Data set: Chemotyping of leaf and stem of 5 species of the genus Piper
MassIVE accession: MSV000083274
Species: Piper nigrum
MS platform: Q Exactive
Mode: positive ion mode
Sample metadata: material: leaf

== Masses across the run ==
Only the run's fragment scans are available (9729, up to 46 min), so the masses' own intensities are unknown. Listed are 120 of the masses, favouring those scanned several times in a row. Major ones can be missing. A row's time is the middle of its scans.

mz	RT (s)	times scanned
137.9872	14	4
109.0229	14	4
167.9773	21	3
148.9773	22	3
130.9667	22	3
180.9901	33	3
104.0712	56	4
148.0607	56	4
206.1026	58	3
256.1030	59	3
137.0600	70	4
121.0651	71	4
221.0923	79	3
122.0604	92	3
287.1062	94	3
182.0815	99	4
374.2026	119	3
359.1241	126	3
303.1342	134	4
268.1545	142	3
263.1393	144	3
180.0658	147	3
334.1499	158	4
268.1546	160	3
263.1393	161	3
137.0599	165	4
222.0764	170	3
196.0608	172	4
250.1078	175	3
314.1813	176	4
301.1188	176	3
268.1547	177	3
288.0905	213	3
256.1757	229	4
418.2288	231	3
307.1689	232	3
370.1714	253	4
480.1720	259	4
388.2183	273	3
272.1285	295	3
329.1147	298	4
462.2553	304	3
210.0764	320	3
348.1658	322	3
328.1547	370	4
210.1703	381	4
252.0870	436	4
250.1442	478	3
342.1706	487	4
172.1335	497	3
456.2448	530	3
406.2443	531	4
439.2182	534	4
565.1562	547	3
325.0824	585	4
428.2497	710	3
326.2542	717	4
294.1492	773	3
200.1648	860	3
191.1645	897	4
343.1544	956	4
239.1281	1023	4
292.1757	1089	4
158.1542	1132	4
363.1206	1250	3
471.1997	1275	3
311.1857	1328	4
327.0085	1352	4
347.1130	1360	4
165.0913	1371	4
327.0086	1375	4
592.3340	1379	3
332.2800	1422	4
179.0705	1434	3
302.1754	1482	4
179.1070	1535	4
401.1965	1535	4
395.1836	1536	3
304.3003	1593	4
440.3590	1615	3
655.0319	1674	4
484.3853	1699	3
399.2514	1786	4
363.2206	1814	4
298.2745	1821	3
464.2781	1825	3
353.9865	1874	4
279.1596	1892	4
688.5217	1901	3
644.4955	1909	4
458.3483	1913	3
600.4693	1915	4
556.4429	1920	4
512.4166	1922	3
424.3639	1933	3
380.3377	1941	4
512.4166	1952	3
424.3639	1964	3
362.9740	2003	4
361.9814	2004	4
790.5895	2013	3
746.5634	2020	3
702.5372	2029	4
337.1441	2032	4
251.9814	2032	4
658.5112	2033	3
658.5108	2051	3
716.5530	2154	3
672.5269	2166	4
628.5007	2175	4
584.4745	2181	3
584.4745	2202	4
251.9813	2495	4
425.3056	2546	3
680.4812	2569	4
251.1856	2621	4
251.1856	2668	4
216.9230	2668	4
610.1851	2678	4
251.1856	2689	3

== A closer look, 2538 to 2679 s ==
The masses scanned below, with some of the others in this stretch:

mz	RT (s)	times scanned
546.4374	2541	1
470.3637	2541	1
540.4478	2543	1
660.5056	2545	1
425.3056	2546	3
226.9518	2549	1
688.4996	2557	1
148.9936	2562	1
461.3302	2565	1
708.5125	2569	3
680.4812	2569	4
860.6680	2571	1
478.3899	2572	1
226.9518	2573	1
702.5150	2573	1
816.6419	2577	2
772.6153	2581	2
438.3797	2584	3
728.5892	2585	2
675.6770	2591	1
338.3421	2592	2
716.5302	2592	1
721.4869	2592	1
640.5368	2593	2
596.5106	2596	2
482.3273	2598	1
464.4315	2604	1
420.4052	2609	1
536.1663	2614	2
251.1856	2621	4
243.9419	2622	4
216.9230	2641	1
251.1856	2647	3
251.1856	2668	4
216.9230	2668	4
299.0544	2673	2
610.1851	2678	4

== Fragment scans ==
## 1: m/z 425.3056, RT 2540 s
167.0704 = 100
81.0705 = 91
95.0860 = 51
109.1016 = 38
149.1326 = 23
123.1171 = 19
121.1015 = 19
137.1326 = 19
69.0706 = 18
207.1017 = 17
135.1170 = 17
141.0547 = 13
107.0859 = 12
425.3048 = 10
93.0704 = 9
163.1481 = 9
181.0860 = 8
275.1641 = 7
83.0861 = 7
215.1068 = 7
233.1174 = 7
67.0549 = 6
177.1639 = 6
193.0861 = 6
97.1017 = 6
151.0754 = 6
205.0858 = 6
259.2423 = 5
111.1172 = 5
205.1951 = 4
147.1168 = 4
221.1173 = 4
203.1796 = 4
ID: Ion formula C28H41O3+; adduct and structure open. Class: Prenol lipids.
Peak formulas, by exact mass: m/z 425.3048 C28H41O3+ precursor; m/z 275.1641 C17H23O3+; m/z 259.2423 C19H31+; m/z 233.1174 C14H17O3+; m/z 221.1173 C13H17O3+; m/z 215.1068 C14H15O2+; m/z 207.1017 C12H15O3+; m/z 205.1951 C15H25+; m/z 205.0858 C12H13O3+; m/z 203.1796 C15H23+; m/z 193.0861 C11H13O3+; m/z 181.0860 C10H13O3+; m/z 177.1639 C13H21+; m/z 167.0704 C9H11O3+; m/z 163.1481 C12H19+; m/z 151.0754 C9H11O2+; m/z 149.1326 C11H17+; m/z 147.1168 C11H15+; m/z 141.0547 C7H9O3+; m/z 137.1326 C10H17+; m/z 135.1170 C10H15+; m/z 123.1171 C9H15+; m/z 121.1015 C9H13+; m/z 111.1172 C8H15+; m/z 109.1016 C8H13+; m/z 107.0859 C8H11+; m/z 97.1017 C7H13+; m/z 95.0860 C7H11+; m/z 93.0704 C7H9+; m/z 83.0861 C6H11+; m/z 81.0705 C6H9+; m/z 69.0706 C5H9+; m/z 67.0549 C5H7+

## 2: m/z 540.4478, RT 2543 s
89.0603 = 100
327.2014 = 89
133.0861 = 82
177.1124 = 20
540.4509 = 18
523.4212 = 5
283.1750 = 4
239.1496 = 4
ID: Tentatively CCCCCCCCCCCCCCOCCOCCOCCOCCOCCOCCOCCO or a related isomer (C28H58O8, [M+NH4]+). Class: Organooxygen compounds.
Candidates for C28H58O8 [M+NH4]+, with the chance of each: CCCCCCCCCCCCCCOCCOCCOCCOCCOCCOCCOCCO 0.36; not listed 0.64
Peak formulas, by exact mass: m/z 540.4509 C28H62NO8+ precursor; m/z 523.4212 C28H59O8+ (loss of NH3); m/z 327.2014 C14H31O8+; m/z 283.1750 C12H27O7+; m/z 239.1496 C10H23O6+

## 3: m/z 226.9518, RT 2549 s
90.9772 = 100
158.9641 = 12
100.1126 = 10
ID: Reads as salt cluster ion.

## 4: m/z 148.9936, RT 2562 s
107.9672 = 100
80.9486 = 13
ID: Tentative composition C4H6ClN2S+.
Peak formulas, by exact mass: m/z 107.9672 C2H3ClNS+ (loss of C2H3N)

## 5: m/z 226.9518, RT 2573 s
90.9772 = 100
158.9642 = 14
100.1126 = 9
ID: Reads as salt cluster ion.

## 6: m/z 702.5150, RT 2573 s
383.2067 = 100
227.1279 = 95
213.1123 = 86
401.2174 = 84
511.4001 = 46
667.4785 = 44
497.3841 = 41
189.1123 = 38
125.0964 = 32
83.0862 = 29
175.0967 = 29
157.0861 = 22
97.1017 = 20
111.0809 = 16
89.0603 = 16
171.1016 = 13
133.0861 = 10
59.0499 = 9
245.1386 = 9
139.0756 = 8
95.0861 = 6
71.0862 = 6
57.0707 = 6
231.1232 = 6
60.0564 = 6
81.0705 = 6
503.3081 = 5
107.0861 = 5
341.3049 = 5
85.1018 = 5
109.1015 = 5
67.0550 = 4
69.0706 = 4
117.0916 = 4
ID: Tentative composition C38H72NO10+.
Peak formulas, by exact mass: m/z 667.4785 C38H67O9+ (loss of H2O + NH3); m/z 511.4001 C30H55O6+; m/z 497.3841 C29H53O6+; m/z 401.2174 C20H33O8+; m/z 383.2067 C20H31O7+; m/z 341.3049 C21H41O3+; m/z 245.1386 C12H21O5+; m/z 231.1232 C11H19O5+; m/z 227.1279 C12H19O4+; m/z 213.1123 C11H17O4+; m/z 189.1123 C9H17O4+; m/z 175.0967 C8H15O4+; m/z 171.1016 C9H15O3+; m/z 157.0861 C8H13O3+; m/z 139.0756 C8H11O2+; m/z 125.0964 C8H13O+; m/z 117.0916 C6H13O2+; m/z 111.0809 C7H11O+; m/z 109.1015 C8H13+; m/z 107.0861 C8H11+; m/z 97.1017 C7H13+; m/z 95.0861 C7H11+; m/z 85.1018 C6H13+; m/z 83.0862 C6H11+; m/z 81.0705 C6H9+; m/z 71.0862 C5H11+; m/z 69.0706 C5H9+; m/z 67.0550 C5H7+; m/z 59.0499 C3H7O+; m/z 57.0707 C4H9+

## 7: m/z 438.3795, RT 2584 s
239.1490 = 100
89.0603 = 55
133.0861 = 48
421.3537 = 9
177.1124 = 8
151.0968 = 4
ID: Likely formula C23H48O6 ([M+NH4]+, ion C23H52NO6+). Class: Organooxygen compounds.
Candidates for C23H48O6 [M+NH4]+, with the chance of each: 2-[2-[2-[2-(2-tridecoxyethoxy)ethoxy]ethoxy]ethoxy]ethanol, CCCCCCCCCCCCCOCCOCCOCCOCCOCCO 0.20; CCCCCCCCCCCC(C)OCCOCCOCCOCCOCCO (in silico) 0.11; not listed 0.69
Peak formulas, by exact mass: m/z 421.3537 C23H49O6+ (loss of NH3); m/z 239.1490 C10H23O6+; m/z 151.0968 C6H15O4+

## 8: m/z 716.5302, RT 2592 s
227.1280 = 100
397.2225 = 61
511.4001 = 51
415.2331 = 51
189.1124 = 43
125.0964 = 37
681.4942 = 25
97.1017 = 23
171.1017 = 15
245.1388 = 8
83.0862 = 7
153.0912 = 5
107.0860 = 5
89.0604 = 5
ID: Tentative composition C39H74NO10+.
Peak formulas, by exact mass: m/z 681.4942 C39H69O9+ (loss of H2O + NH3); m/z 511.4001 C30H55O6+; m/z 415.2331 C21H35O8+; m/z 245.1388 C12H21O5+; m/z 227.1280 C12H19O4+; m/z 189.1124 C9H17O4+; m/z 171.1017 C9H15O3+; m/z 153.0912 C9H13O2+; m/z 125.0964 C8H13O+; m/z 107.0860 C8H11+; m/z 97.1017 C7H13+; m/z 83.0862 C6H11+

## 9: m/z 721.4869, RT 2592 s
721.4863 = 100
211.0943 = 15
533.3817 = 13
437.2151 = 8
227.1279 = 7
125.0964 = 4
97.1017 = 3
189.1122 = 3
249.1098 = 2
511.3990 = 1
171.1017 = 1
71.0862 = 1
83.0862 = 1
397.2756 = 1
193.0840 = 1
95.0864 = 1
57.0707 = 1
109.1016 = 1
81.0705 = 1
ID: Tentative composition C39H70NaO10+.
Peak formulas, by exact mass: m/z 721.4863 C39H70NaO10+ precursor; m/z 533.3817 C30H54NaO6+; m/z 437.2151 C21H34NaO8+; m/z 249.1098 C12H18NaO4+; m/z 227.1279 C12H19O4+; m/z 211.0943 C9H16NaO4+; m/z 193.0840 C9H14NaO3+; m/z 189.1122 C9H17O4+; m/z 171.1017 C9H15O3+; m/z 125.0964 C8H13O+; m/z 109.1016 C8H13+; m/z 97.1017 C7H13+; m/z 95.0864 C7H11+; m/z 83.0862 C6H11+; m/z 81.0705 C6H9+; m/z 71.0862 C5H11+; m/z 57.0707 C4H9+

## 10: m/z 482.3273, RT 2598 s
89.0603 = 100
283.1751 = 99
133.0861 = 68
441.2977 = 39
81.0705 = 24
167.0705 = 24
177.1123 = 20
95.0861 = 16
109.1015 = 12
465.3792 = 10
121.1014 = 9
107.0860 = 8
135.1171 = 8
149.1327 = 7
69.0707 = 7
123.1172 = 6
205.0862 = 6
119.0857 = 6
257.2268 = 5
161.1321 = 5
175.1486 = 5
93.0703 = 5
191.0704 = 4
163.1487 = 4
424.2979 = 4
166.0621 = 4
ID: Small ions: 149.1327 C11H17+, 135.1171 C10H15+, 133.0861 C6H13O3+, 123.1172 C9H15+, 121.1014 C9H13+, 119.0857 C9H11+, 109.1015 C8H13+, 107.0860 C8H11+, 95.0861 C7H11+, 89.0603 C4H9O2+, 81.0705 C6H9+. Often a marker: 133.0861 (polyethylene glycol unit), 89.0603 (polyethylene glycol unit); isomers are possible. No confident formula. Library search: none.

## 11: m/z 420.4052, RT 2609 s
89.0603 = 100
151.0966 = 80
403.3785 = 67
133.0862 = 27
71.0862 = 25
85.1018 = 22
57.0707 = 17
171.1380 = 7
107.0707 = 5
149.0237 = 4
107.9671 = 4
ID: Tentatively 2-[2-(2-octadecoxyethoxy)ethoxy]ethanol, CCCCCCCCCCCCCCCCCCOCCOCCOCCO or a related isomer (C24H50O4, [M+NH4]+). Class: Organooxygen compounds.
Peak formulas, by exact mass: m/z 403.3785 C24H51O4+ (loss of NH3); m/z 171.1380 C10H19O2+; m/z 151.0966 C6H15O4+; m/z 107.0707 C4H11O3+; m/z 85.1018 C6H13+; m/z 71.0862 C5H11+; m/z 57.0707 C4H9+

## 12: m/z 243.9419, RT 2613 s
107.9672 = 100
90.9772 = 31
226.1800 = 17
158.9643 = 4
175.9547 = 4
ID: Reads as inorganic or metal-containing ion.

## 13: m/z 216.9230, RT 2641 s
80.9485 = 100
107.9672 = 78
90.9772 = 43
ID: Reads as inorganic or metal-containing ion.

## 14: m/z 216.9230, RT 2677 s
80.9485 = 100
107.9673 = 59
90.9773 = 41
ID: Reads as inorganic or metal-containing ion.

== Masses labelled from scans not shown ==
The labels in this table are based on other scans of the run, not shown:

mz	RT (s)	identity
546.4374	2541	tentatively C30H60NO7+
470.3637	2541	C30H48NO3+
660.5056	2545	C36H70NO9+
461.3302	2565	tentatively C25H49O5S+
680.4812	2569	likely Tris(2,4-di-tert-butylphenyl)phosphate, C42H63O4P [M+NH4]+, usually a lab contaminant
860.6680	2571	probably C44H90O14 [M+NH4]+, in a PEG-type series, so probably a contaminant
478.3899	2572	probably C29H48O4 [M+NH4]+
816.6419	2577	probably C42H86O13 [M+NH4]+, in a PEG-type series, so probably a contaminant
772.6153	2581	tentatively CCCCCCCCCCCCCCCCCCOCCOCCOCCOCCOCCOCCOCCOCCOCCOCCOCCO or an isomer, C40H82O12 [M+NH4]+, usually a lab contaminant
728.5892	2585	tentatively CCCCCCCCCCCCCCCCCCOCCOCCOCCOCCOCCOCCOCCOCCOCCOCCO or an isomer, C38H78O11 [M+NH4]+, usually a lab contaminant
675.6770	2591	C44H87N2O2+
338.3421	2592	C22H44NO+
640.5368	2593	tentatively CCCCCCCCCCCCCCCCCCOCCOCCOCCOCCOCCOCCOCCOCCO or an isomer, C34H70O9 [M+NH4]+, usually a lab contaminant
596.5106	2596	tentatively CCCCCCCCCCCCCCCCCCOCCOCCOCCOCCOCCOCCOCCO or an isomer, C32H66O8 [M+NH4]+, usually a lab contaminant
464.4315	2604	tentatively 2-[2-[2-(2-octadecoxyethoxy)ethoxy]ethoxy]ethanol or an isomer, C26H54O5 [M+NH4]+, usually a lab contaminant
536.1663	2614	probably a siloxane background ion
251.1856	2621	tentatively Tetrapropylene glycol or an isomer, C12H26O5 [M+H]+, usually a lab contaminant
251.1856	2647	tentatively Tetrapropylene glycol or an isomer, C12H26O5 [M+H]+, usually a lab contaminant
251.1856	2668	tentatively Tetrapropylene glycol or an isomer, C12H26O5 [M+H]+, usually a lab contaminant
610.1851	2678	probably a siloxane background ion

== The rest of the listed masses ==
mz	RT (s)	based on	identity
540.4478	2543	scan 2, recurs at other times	tentatively CCCCCCCCCCCCCCOCCOCCOCCOCCOCCOCCOCCO or an isomer, C28H58O8 [M+NH4]+, usually a lab contaminant (perhaps background, or a peak's tail)
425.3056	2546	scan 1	C28H41O3+
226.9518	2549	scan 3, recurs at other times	probably a salt cluster ion (perhaps background, or a peak's tail)
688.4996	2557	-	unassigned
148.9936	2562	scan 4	tentatively C4H6ClN2S+
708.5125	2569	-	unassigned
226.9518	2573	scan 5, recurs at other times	probably a salt cluster ion (perhaps background, or a peak's tail)
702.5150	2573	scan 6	tentatively C38H72NO10+
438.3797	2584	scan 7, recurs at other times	probably C23H48O6 [M+NH4]+ (perhaps background, or a peak's tail)
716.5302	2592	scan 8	tentatively C39H74NO10+
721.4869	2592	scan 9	tentatively C39H70NaO10+
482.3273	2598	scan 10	unassigned
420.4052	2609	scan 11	tentatively 2-[2-(2-octadecoxyethoxy)ethoxy]ethanol or an isomer, C24H50O4 [M+NH4]+, usually a lab contaminant
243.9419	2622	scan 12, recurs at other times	probably an inorganic or metal-containing ion (perhaps background, or a peak's tail)
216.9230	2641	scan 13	probably an inorganic or metal-containing ion
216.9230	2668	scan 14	probably an inorganic or metal-containing ion
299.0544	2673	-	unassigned